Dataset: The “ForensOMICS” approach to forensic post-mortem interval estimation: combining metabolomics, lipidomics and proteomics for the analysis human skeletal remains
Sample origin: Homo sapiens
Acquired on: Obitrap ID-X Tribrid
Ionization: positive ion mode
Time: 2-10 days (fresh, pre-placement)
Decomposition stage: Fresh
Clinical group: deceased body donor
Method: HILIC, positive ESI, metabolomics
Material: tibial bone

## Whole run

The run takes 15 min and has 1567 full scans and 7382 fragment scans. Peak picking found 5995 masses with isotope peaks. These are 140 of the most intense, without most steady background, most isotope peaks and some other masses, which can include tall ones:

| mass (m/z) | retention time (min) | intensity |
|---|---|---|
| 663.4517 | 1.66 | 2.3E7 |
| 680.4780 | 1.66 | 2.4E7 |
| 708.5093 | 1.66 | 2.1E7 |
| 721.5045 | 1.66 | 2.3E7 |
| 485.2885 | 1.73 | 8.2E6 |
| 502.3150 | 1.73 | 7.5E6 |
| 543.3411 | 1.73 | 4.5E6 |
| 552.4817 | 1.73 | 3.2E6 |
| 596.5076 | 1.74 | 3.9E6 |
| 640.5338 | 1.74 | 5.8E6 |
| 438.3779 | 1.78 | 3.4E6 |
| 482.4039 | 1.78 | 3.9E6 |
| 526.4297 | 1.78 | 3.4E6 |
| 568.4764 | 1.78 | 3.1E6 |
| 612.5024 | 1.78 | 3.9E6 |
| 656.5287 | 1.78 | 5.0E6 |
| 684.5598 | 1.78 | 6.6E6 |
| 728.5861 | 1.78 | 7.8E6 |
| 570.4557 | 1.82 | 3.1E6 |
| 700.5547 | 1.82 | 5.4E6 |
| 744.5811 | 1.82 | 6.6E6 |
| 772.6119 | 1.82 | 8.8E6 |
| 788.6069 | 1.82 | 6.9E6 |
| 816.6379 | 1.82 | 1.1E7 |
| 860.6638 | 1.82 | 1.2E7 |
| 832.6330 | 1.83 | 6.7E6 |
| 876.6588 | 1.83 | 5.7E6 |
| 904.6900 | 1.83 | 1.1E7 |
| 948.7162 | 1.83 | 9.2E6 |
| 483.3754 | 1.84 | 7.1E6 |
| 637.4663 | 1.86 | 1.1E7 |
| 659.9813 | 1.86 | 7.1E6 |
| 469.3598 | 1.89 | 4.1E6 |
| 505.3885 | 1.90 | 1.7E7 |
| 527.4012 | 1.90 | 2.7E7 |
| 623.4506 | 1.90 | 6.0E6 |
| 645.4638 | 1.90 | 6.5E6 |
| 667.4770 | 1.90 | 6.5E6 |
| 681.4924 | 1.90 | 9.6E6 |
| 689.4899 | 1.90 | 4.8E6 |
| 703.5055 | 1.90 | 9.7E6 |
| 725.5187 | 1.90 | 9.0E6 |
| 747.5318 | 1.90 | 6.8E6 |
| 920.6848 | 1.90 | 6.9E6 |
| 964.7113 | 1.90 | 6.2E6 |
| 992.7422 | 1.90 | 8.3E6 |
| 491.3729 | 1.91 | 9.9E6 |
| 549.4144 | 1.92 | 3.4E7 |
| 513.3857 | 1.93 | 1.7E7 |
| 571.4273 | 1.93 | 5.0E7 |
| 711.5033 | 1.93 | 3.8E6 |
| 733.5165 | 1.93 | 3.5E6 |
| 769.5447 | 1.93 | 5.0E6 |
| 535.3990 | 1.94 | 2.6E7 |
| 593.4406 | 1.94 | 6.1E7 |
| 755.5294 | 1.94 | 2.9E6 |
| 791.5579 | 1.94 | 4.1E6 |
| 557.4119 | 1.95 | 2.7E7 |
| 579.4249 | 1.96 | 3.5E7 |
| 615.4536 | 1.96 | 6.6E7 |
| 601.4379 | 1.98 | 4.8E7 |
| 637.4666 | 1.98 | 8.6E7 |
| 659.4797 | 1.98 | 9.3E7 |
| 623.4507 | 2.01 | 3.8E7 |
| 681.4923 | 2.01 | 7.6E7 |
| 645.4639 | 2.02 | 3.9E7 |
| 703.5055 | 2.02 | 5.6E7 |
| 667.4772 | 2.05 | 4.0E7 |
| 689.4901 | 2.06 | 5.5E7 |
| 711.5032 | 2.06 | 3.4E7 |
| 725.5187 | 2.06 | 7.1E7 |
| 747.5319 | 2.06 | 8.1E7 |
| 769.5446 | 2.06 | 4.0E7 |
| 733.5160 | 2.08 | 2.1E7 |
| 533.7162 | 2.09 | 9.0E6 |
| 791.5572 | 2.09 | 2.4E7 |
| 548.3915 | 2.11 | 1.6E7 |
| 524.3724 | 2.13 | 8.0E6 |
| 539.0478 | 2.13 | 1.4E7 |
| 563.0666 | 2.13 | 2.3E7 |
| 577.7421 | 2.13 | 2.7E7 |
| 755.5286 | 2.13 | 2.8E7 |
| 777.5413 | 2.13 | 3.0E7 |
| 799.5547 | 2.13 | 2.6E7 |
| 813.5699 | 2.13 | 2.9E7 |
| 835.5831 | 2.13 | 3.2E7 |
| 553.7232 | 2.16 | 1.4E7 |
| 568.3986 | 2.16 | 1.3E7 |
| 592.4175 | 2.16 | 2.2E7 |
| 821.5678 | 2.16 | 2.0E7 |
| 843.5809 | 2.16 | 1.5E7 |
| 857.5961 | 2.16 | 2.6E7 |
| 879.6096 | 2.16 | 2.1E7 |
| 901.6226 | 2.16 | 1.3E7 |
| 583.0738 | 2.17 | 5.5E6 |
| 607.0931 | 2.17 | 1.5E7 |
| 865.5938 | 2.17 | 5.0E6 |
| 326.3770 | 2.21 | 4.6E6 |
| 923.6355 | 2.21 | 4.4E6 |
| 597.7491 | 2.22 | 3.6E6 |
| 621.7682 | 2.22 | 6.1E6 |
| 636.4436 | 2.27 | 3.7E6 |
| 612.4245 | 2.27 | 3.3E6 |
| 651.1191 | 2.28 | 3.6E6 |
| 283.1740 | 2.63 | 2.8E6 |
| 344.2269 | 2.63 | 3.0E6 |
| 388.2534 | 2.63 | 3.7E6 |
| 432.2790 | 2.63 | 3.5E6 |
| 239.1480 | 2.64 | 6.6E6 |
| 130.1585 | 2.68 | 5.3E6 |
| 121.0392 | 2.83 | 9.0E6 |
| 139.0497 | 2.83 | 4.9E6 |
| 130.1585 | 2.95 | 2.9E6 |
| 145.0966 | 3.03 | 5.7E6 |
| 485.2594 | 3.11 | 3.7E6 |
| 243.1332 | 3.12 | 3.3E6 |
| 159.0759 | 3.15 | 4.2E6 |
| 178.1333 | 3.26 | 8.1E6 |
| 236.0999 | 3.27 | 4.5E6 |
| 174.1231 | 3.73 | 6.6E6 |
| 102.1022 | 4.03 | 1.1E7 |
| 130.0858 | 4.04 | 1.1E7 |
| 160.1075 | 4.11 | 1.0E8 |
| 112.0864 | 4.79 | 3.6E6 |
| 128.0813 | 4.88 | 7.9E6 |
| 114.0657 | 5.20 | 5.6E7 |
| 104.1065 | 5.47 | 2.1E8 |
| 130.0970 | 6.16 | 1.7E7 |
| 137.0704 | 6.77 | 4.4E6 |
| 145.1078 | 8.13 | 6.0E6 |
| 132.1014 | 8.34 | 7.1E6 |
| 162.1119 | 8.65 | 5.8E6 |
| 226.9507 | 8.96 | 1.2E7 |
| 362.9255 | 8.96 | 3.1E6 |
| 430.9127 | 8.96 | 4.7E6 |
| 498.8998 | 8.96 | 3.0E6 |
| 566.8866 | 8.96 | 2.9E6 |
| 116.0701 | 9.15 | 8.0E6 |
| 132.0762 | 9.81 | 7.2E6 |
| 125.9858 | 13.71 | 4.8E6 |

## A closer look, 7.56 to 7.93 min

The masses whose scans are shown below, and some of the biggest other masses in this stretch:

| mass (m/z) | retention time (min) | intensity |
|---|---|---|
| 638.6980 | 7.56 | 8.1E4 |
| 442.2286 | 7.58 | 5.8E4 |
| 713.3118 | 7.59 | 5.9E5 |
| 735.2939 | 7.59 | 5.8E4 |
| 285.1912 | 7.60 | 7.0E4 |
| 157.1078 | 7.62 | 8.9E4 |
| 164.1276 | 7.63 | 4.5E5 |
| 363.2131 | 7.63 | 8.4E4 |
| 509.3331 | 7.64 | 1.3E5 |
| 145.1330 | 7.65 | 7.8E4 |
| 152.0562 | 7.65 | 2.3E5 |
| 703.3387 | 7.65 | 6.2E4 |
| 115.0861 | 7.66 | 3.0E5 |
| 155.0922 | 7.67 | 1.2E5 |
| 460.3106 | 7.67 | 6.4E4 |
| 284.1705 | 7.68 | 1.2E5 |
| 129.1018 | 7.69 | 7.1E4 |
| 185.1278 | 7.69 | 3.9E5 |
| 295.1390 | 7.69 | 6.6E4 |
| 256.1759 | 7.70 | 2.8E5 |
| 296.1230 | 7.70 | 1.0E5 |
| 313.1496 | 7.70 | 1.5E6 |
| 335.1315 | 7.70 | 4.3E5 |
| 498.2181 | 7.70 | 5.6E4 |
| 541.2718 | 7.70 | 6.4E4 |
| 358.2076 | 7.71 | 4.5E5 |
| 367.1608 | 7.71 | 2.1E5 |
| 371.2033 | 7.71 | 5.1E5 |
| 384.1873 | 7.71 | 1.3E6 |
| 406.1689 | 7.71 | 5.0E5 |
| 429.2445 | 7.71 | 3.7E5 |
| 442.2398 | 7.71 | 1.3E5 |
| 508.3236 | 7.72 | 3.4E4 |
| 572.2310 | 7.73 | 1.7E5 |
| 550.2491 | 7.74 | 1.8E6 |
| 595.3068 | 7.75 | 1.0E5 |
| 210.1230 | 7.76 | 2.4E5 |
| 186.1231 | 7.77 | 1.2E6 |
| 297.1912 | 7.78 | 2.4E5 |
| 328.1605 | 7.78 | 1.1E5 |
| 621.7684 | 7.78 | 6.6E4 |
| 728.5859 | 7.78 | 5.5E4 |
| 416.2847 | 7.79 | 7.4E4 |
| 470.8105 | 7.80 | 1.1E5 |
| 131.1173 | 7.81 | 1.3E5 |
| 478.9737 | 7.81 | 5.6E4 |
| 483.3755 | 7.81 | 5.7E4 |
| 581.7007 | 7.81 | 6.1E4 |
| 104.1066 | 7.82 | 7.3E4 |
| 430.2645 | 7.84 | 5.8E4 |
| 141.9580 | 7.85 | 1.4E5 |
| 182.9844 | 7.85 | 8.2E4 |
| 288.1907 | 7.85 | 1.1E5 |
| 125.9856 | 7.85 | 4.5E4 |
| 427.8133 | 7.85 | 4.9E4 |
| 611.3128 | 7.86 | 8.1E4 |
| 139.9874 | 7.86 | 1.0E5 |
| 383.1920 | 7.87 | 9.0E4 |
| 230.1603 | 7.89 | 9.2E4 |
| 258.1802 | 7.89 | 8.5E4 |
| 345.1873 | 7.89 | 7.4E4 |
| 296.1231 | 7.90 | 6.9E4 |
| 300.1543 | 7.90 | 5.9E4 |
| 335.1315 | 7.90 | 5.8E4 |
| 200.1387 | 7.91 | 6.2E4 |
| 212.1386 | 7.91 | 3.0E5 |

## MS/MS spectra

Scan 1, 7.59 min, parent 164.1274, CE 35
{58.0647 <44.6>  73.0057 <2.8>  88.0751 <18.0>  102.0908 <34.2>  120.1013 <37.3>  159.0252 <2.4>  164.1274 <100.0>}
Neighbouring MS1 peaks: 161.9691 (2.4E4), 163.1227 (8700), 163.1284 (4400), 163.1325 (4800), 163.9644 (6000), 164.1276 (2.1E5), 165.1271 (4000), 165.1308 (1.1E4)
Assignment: Composition C7H18NO3+; not identified further.
Peak assignments:
- 58.0647 C3H8N+ (C4H10O3 lost)
- 88.0751 C4H10NO+ (C3H8O2 lost)
- 102.0908 C5H12NO+ (C2H6O2 lost)
- 120.1013 C5H14NO2+ (C2H4O lost)
- 164.1274 precursor

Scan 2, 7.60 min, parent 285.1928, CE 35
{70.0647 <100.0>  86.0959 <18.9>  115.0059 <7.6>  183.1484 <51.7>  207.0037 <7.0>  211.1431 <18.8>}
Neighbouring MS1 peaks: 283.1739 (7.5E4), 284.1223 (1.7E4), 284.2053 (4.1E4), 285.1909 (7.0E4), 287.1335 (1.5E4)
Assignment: No annotation.

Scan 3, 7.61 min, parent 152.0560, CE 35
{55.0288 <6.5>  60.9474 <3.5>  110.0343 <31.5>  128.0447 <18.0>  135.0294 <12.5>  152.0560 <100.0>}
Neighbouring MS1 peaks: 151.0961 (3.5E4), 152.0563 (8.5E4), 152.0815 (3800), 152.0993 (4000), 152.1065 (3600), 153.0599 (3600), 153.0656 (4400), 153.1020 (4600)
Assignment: Composition C5H6N5O+; not identified further.
Peak assignments:
- 55.0288 C2H3N2+ (C3H3N3O lost)
- 110.0343 C4H4N3O+ (CH2N2 lost)
- 135.0294 C5H3N4O+ (NH3 lost)
- 152.0560 precursor

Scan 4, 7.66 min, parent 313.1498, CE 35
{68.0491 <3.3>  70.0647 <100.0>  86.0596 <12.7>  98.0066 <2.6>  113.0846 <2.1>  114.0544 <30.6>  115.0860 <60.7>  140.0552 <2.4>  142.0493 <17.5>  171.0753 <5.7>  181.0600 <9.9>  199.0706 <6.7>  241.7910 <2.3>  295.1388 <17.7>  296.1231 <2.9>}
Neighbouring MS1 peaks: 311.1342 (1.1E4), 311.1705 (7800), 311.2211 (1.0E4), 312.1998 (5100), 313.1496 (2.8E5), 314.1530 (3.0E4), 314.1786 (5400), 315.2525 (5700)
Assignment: Composition C13H21N4O5+; not identified further.
Peak assignments:
- 70.0647 C4H8N+
- 86.0596 C4H8NO+
- 114.0544 C5H8NO2+ (C8H13N3O3 lost)
- 115.0860 C5H11N2O+ (C8H10N2O4 lost)
- 142.0493 C6H8NO3+ (C7H13N3O2 lost)
- 171.0753 C7H11N2O3+ (C6H10N2O2 lost)
- 181.0600 C8H9N2O3+ (C5H12N2O2 lost)
- 199.0706 C8H11N2O4+ (C5H10N2O lost)
- 295.1388 C13H19N4O4+ (H2O lost)

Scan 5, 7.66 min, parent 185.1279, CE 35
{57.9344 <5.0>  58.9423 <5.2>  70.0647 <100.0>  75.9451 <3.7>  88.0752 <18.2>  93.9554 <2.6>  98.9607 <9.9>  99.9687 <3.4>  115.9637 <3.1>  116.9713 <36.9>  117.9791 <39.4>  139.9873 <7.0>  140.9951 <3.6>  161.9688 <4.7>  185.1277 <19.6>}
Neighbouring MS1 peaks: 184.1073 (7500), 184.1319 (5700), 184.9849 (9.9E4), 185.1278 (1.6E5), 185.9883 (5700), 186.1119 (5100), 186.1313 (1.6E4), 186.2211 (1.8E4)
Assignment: Likely formula C9H16N2O2 ([M+H]+, ion C9H17N2O2+).
Peak assignments:
- 70.0647 C4H8N+ (C5H9NO2 lost)
- 88.0752 C4H10NO+ (C5H7NO lost)
- 185.1277 precursor
Structure candidates for C9H16N2O2 [M+H]+, most likely first:
- morpholin-4-yl(pyrrolidin-2-yl)methanone, O=C(C1CCCN1)N1CCOCC1 (0.28)
- something else (0.72)

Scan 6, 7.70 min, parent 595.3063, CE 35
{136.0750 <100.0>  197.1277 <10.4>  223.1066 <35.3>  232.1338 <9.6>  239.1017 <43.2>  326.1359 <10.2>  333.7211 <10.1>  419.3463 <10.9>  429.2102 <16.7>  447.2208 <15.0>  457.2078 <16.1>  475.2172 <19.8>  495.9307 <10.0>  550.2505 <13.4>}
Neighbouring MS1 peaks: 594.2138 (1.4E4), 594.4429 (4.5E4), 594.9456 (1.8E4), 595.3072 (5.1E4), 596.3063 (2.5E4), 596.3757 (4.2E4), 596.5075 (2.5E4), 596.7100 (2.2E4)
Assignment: Likely formula C27H39N5O9 ([M+NH4]+, ion C27H43N6O9+). Class: Polypeptides.
Peak assignments:
- 136.0750 C8H10NO+
- 197.1277 C10H17N2O2+
- 223.1066 C11H15N2O3+
- 447.2208 C22H31N4O6+ (C5H12N2O3 lost)
- 475.2172 C23H31N4O7+ (C4H12N2O2 lost)

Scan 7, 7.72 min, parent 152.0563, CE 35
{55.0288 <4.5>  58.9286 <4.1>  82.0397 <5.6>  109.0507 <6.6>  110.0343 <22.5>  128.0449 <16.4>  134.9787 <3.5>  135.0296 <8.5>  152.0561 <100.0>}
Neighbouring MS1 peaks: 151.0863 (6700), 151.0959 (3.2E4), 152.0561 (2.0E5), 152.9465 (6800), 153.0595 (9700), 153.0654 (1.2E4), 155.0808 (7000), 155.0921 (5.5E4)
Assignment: Composition C5H6N5O+; not identified further.
Peak assignments:
- 55.0288 C2H3N2+ (C3H3N3O lost)
- 82.0397 C3H4N3+ (C2H2N2O lost)
- 109.0507 C4H5N4+ (HNCO lost)
- 110.0343 C4H4N3O+ (CH2N2 lost)
- 135.0296 C5H3N4O+ (NH3 lost)
- 152.0561 precursor

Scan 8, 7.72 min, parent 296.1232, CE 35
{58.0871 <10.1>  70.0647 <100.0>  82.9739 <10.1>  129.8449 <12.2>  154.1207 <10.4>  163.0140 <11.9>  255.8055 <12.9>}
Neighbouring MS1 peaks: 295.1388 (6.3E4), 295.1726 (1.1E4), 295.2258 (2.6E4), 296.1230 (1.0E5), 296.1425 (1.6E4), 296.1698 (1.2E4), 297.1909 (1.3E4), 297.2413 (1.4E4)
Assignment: Tentative composition C13H18N3O5+.
Peak assignments:
- 70.0647 C4H8N+

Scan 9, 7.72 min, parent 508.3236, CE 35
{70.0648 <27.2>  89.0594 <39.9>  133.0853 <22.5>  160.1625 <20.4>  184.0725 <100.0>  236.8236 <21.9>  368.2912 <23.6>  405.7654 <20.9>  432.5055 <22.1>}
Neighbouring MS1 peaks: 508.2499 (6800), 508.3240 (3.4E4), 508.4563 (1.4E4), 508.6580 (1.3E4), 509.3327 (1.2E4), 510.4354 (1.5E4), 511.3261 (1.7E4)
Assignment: Candidate ion formulas, none certain: C28H46NO7+, score 0.10.

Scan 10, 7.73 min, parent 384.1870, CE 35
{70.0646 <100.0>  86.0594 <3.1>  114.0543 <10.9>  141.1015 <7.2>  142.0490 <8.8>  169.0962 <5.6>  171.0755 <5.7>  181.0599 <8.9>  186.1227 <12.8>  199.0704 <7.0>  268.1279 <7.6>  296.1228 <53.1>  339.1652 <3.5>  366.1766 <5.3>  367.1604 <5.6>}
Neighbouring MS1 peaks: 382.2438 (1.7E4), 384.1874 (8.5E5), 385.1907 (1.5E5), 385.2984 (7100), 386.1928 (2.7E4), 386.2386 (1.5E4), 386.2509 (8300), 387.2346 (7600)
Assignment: Likely formula C16H25N5O6 ([M+H]+, ion C16H26N5O6+).
Peak assignments:
- 70.0646 C4H8N+
- 114.0543 C5H8NO2+
- 141.1015 C7H13N2O+
- 142.0490 C6H8NO3+
- 169.0962 C8H13N2O2+
- 171.0755 C7H11N2O3+
- 181.0599 C8H9N2O3+
- 186.1227 C8H16N3O2+ (C8H10N2O4 lost)
- 199.0704 C8H11N2O4+ (C8H15N3O2 lost)
- 268.1279 C12H18N3O4+ (C4H8N2O2 lost)
- 296.1228 C13H18N3O5+ (C3H8N2O lost)
- 367.1604 C16H23N4O6+ (NH3 lost)
Structure candidates for C16H25N5O6 [M+H]+, most likely first:
- CC(NC(=O)C1CCCN1C(=O)CNC(=O)C1CC(O)CN1C=O)C(N)=O (in silico) (0.19)
- something else (0.81)

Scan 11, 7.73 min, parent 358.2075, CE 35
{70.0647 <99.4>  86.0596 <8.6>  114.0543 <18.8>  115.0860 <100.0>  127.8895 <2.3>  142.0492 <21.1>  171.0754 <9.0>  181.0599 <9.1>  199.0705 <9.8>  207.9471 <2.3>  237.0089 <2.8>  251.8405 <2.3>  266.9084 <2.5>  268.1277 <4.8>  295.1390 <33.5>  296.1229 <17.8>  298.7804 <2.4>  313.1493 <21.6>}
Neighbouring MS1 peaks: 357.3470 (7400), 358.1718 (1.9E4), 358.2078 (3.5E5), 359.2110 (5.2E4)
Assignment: Tentative composition C15H28N5O5+. This scan alone may not settle the call.
Peak assignments:
- 70.0647 C4H8N+
- 86.0596 C4H8NO+
- 114.0543 C5H8NO2+
- 115.0860 C5H11N2O+
- 142.0492 C6H8NO3+
- 171.0754 C7H11N2O3+ (C8H17N3O2 lost)
- 181.0599 C8H9N2O3+ (C7H19N3O2 lost)
- 199.0705 C8H11N2O4+ (C7H17N3O lost)
- 268.1277 C12H18N3O4+ (C3H10N2O lost)
- 295.1390 C13H19N4O4+
- 313.1493 C13H21N4O5+ (C2H7N lost)

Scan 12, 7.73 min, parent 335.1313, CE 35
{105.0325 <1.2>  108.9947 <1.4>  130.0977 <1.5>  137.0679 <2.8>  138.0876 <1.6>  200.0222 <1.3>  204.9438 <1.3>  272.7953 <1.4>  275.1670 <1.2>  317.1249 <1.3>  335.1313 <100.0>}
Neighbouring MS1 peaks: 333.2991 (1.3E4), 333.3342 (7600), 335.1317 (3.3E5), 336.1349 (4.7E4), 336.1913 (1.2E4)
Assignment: Elutes with scan 4, and together they fit one molecule, C13H20N4O5, as [M+H]+ there and [M+Na]+ here. That would make the ion C13H20N4NaO5+.

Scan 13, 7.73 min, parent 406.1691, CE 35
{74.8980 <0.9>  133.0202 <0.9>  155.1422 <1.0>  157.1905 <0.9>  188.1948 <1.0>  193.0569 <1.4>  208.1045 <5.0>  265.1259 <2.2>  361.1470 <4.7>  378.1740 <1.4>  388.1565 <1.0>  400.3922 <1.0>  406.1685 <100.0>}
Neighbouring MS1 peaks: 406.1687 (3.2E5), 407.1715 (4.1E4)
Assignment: Appears at about the same time as scan 10, and together they fit one molecule, C16H25N5O6, as [M+H]+ there and [M+Na]+ here. So this ion is probably C16H25N5NaO6+.
Peak assignments:
- 155.1422 C10H19O+
- 193.0569 C7H10N2NaO3+
- 208.1045 C8H15N3NaO2+ (C8H10N2O4 lost)
- 265.1259 C10H18N4NaO3+ (C6H7NO3 lost)
- 361.1470 C15H22N4NaO5+ (CH3NO lost)
- 378.1740 C15H25N5NaO5+ (CO lost)
- 388.1565 C16H23N5NaO5+ (H2O lost)
- 406.1685 precursor

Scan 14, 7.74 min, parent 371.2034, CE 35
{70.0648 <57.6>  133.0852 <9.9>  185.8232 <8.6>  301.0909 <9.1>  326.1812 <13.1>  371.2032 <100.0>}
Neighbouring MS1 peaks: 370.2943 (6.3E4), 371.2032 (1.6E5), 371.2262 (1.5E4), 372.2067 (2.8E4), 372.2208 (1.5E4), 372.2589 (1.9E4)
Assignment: Neutral losses: CH3NO to 326.1812.

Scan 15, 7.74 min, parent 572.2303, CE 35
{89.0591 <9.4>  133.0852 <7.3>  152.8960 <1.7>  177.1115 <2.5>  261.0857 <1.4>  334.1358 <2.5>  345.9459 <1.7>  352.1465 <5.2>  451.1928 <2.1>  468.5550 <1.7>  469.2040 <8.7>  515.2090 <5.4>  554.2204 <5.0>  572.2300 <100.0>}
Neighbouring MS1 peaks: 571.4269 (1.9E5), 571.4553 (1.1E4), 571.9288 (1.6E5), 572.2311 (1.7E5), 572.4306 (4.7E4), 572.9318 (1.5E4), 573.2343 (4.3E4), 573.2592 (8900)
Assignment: Likely formula C25H35N5O9 ([M+Na]+, ion C25H35N5NaO9+). The spectrum may be mixed.
Peak assignments:
- 89.0591 C4H9O2+
- 133.0852 C6H13O3+
- 177.1115 C8H17O4+
- 261.0857 C13H13N2O4+
- 334.1358 C14H21N3NaO5+
- 352.1465 C14H23N3NaO6+
- 469.2040 C22H30N4NaO6+ (C3H5NO3 lost)
- 515.2090 C23H32N4NaO8+ (C2H3NO lost)
- 554.2204 C25H33N5NaO8+ (H2O lost)
- 572.2300 precursor

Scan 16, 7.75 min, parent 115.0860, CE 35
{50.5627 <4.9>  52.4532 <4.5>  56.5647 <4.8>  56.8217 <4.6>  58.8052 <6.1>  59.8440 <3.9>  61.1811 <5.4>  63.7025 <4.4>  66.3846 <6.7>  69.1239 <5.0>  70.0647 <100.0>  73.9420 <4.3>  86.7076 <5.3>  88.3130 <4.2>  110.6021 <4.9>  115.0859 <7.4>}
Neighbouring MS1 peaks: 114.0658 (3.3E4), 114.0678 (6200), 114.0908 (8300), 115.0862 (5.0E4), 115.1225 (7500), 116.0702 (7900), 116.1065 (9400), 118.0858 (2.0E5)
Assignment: Composition C5H11N2O+; not identified further. This scan alone may not settle the call.
Peak assignments:
- 70.0647 C4H8N+ (CH3NO lost)
- 115.0859 precursor
Structure candidates, most likely first:
- 3-aminopiperidin-2-one, NC1CCCNC1=O as [M+H]+ (0.31)
- Ornithine, NCCCC(N)C(=O)O as [M+H-H2O]+ (0.25)
- prolinamide, NC(=O)C1CCCN1 as [M+H]+ (0.06)
- something else (0.38)

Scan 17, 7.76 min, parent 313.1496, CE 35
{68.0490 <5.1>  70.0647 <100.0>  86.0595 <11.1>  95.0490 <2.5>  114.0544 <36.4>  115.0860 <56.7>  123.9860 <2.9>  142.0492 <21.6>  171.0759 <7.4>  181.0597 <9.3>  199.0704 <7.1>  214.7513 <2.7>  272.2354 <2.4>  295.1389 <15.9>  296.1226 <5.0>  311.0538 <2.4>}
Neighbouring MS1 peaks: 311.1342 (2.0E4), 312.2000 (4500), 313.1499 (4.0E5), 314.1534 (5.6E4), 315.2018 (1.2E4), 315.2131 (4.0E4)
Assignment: Composition C13H21N4O5+; not identified further.
Peak assignments:
- 68.0490 C4H6N+
- 70.0647 C4H8N+
- 86.0595 C4H8NO+
- 114.0544 C5H8NO2+ (C8H13N3O3 lost)
- 115.0860 C5H11N2O+ (C8H10N2O4 lost)
- 142.0492 C6H8NO3+ (C7H13N3O2 lost)
- 171.0759 C7H11N2O3+ (C6H10N2O2 lost)
- 181.0597 C8H9N2O3+ (C5H12N2O2 lost)
- 199.0704 C8H11N2O4+ (C5H10N2O lost)
- 295.1389 C13H19N4O4+ (H2O lost)
- 296.1226 C13H18N3O5+ (NH3 lost)

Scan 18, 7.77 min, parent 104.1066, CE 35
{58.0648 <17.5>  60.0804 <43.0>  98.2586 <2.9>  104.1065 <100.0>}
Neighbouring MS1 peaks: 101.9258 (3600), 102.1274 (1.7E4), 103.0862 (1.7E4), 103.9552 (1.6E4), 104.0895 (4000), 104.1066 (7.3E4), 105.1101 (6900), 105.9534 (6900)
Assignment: Tentatively Choline, C[N+](C)(C)CCO (C5H14NO, [M]+).
Peak assignments:
- 58.0648 C3H8N+ (C2H6O lost)
- 60.0804 C3H10N+ (C2H4O lost)
- 104.1065 precursor
Structure candidates for C5H14NO [M]+, most likely first:
- Choline, C[N+](C)(C)CCO (0.58)
- something else (0.42)

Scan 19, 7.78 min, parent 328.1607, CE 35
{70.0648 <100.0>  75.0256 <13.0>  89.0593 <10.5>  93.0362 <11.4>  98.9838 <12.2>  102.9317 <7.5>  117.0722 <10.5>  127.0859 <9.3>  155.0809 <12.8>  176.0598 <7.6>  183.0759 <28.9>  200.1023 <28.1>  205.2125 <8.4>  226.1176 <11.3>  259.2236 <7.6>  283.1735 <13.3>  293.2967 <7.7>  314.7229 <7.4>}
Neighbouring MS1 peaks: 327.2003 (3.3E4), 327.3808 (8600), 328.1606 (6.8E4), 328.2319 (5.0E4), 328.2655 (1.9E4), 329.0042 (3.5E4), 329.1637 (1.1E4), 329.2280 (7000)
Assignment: Tentative composition C13H22N5O5+. The spectrum may be mixed.
Peak assignments:
- 70.0648 C4H8N+
- 89.0593 C4H9O2+
- 127.0859 C6H11N2O+
- 155.0809 C7H11N2O2+ (C6H11N3O3 lost)
- 183.0759 C8H11N2O3+ (C5H11N3O2 lost)
- 200.1023 C8H14N3O3+ (C5H8N2O2 lost)
- 226.1176 C10H16N3O3+ (C3H6N2O2 lost)

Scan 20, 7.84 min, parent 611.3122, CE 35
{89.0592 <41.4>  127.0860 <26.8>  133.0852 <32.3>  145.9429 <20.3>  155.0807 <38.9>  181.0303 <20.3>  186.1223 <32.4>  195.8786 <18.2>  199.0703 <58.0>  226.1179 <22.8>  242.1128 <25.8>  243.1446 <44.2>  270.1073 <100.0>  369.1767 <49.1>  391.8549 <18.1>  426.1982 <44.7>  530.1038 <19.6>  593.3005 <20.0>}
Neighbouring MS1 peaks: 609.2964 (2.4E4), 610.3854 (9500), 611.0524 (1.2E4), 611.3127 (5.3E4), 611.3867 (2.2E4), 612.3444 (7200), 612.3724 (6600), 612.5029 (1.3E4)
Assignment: Neutral losses: H2O to 593.3005.

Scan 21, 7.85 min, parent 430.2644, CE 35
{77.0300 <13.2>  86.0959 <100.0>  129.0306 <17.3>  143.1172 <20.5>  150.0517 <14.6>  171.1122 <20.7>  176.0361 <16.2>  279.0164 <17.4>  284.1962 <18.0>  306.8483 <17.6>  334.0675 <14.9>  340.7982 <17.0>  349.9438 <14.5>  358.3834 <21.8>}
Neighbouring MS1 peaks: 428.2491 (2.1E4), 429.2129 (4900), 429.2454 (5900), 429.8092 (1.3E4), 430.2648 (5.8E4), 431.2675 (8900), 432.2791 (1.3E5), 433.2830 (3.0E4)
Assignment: Tentative composition C19H36N5O6+. This scan alone may not settle the call.
Peak assignments:
- 86.0959 C5H12N+
- 143.1172 C7H15N2O+
- 171.1122 C8H15N2O2+
- 284.1962 C14H26N3O3+ (C5H10N2O3 lost)

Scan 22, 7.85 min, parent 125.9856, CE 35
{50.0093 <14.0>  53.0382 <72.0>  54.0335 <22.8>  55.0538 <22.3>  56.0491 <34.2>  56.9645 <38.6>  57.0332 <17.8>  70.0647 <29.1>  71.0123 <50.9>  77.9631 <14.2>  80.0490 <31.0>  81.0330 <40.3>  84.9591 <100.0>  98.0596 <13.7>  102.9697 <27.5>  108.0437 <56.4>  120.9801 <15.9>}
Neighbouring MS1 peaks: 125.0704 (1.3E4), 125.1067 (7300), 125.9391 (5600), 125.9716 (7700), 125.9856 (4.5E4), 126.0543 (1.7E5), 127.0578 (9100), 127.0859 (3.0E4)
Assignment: Not annotated. The spectrum may be mixed.

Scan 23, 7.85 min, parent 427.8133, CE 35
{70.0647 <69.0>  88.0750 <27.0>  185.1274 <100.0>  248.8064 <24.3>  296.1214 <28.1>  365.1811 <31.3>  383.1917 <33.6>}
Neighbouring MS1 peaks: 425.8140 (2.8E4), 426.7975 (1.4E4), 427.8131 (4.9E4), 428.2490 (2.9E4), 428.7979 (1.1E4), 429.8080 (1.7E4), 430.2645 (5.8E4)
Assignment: Likely inorganic or metal-containing ion. This scan alone may not settle the call.

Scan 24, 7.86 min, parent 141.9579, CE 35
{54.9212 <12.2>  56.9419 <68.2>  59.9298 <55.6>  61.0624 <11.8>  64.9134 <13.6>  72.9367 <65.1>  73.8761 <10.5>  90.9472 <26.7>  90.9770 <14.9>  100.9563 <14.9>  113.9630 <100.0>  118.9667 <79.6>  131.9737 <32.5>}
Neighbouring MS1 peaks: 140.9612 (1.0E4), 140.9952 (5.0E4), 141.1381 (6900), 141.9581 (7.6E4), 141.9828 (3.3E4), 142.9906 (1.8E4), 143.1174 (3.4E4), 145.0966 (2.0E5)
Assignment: Likely inorganic or metal-containing ion.

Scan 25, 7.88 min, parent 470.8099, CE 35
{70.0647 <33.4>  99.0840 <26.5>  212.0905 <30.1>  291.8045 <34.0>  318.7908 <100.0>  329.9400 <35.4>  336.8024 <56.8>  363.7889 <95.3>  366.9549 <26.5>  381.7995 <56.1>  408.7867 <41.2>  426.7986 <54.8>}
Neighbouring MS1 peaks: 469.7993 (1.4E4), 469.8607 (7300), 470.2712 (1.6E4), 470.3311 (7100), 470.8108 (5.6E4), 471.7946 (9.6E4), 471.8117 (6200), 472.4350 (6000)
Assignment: Likely inorganic or metal-containing ion.

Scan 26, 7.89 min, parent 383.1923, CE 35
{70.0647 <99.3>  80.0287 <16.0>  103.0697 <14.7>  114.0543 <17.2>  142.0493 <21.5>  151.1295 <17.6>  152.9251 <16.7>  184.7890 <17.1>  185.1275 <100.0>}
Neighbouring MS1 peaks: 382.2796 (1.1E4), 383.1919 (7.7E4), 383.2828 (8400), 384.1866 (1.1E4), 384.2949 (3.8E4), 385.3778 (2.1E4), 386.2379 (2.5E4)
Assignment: No confident match or formula.

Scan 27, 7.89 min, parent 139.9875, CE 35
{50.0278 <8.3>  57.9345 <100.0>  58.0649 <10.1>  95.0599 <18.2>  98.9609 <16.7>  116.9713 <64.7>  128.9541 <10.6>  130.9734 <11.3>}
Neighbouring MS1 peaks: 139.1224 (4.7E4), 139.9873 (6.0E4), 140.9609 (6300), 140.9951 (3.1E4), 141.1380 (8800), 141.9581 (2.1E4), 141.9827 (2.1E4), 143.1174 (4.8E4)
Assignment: Likely inorganic or metal-containing ion.

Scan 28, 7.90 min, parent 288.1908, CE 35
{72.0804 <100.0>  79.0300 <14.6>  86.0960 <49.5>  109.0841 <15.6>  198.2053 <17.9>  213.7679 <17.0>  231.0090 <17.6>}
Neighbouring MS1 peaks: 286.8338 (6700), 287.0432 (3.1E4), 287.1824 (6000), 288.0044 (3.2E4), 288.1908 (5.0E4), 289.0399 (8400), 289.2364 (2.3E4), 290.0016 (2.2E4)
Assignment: Tentative composition C13H26N3O4+.
Peak assignments:
- 72.0804 C4H10N+
- 86.0960 C5H12N+
Structure candidates for C13H25N3O4 [M+H]+, most likely first:
- Val-Leu-Gly, CC(C)CC(NC(=O)C(N)C(C)C)C(=O)NCC(=O)O (0.14)
- Val-Ile-Gly, CCC(C)C(NC(=O)C(N)C(C)C)C(=O)NCC(=O)O (0.07)
- Val-Gly-Leu, CC(C)CC(NC(=O)CNC(=O)C(N)C(C)C)C(=O)O (0.06)
- Ile-Val-Gly, CCC(C)C(N)C(=O)NC(C(=O)NCC(=O)O)C(C)C (0.05)
- Leu-Gly-Val, CC(C)CC(N)C(=O)NCC(=O)NC(C(=O)O)C(C)C (0.05)
- something else (0.63)

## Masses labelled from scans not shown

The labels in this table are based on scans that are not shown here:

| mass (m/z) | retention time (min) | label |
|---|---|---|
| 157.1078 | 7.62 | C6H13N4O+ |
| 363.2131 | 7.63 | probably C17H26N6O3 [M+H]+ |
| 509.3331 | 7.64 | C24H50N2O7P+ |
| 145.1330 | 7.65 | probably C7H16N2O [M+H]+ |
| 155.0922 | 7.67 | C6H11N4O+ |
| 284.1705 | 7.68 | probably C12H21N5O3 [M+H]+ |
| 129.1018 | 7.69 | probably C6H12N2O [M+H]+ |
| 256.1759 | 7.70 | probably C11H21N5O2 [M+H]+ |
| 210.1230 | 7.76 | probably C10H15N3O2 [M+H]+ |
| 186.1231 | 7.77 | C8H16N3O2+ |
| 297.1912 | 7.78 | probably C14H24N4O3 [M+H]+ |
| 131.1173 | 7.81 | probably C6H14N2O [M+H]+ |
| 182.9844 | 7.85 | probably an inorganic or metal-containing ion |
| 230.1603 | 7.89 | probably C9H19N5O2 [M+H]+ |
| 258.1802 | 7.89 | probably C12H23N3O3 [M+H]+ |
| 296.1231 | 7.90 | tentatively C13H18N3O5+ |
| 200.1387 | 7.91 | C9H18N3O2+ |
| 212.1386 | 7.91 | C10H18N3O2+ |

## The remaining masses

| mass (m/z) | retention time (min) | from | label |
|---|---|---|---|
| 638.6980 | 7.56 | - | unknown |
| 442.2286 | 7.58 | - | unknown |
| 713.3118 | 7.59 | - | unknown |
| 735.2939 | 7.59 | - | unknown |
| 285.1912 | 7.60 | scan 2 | unknown |
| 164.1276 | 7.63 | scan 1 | C7H18NO3+ |
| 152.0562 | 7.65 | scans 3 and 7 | C5H6N5O+ |
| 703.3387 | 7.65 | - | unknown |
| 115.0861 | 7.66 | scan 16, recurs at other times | probably C5H11N2O+ (perhaps background, or a peak's tail) |
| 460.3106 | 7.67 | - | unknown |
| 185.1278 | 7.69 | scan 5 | probably C9H16N2O2 [M+H]+ |
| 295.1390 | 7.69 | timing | probably [M+H-H2O]+ of the molecule that gives 313.1496 (C13H20N4O5) |
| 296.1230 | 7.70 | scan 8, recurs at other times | tentatively C13H18N3O5+ (perhaps background, or a peak's tail) |
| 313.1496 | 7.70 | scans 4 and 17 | C13H21N4O5+, which with 335.1315 and 295.1390 fits [M+H]+ of C13H20N4O5 |
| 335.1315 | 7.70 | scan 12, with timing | probably [M+Na]+ of the molecule that gives 313.1496 (C13H20N4O5) |
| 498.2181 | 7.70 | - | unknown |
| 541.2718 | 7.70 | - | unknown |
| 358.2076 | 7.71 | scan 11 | tentatively C15H28N5O5+ |
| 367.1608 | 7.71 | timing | probably [M+H-NH3]+ of the molecule that gives 384.1873 (C16H25N5O6) |
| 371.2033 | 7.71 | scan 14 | unknown |
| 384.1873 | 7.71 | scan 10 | probably C16H25N5O6 [M+H]+ |
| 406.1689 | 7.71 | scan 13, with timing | probably [M+Na]+ of the molecule that gives 384.1873 (C16H25N5O6) |
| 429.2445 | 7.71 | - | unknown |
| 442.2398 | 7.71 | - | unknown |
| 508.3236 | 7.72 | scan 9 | unknown |
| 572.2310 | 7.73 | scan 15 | probably C25H35N5O9 [M+Na]+ (the spectrum may be mixed) |
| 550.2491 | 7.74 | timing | probably [M+H]+ of the molecule that gives 572.2310 (C25H35N5O9) |
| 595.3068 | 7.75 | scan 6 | probably C27H39N5O9 [M+NH4]+ |
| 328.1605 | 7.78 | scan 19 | tentatively C13H22N5O5+ (the spectrum may be mixed) |
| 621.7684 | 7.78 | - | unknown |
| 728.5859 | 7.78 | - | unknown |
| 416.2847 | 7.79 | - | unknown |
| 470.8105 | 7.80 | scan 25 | probably an inorganic or metal-containing ion |
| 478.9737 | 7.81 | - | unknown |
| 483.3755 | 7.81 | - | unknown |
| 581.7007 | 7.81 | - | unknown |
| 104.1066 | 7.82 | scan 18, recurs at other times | tentatively Choline, C5H14NO [M]+ (perhaps background, or a peak's tail) |
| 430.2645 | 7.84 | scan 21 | tentatively C19H36N5O6+ |
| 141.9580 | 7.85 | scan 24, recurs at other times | probably an inorganic or metal-containing ion (perhaps background, or a peak's tail) |
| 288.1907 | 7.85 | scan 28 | tentatively C13H26N3O4+ |
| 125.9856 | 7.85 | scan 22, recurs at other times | unknown (perhaps background, or a peak's tail) |
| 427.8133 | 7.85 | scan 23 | probably an inorganic or metal-containing ion |
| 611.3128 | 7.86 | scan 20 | unknown |
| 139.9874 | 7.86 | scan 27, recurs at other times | probably an inorganic or metal-containing ion (perhaps background, or a peak's tail) |
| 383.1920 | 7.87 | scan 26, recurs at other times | unknown (perhaps background, or a peak's tail) |
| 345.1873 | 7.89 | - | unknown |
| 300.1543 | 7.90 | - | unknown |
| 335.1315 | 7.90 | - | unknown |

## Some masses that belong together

- At 7.70 min, 3 masses probably come from one molecule, C13H20N4O5: 313.1496 [M+H]+, 335.1315 [M+Na]+ and 295.1390 [M+H-H2O]+.
- At 7.71 min, 3 masses probably come from one molecule, C16H25N5O6: 384.1873 [M+H]+, 406.1689 [M+Na]+ and 367.1608 [M+H-NH3]+.
- At 7.73 min, 2 masses probably come from one molecule, C25H35N5O9: 572.2310 [M+Na]+ and 550.2491 [M+H]+.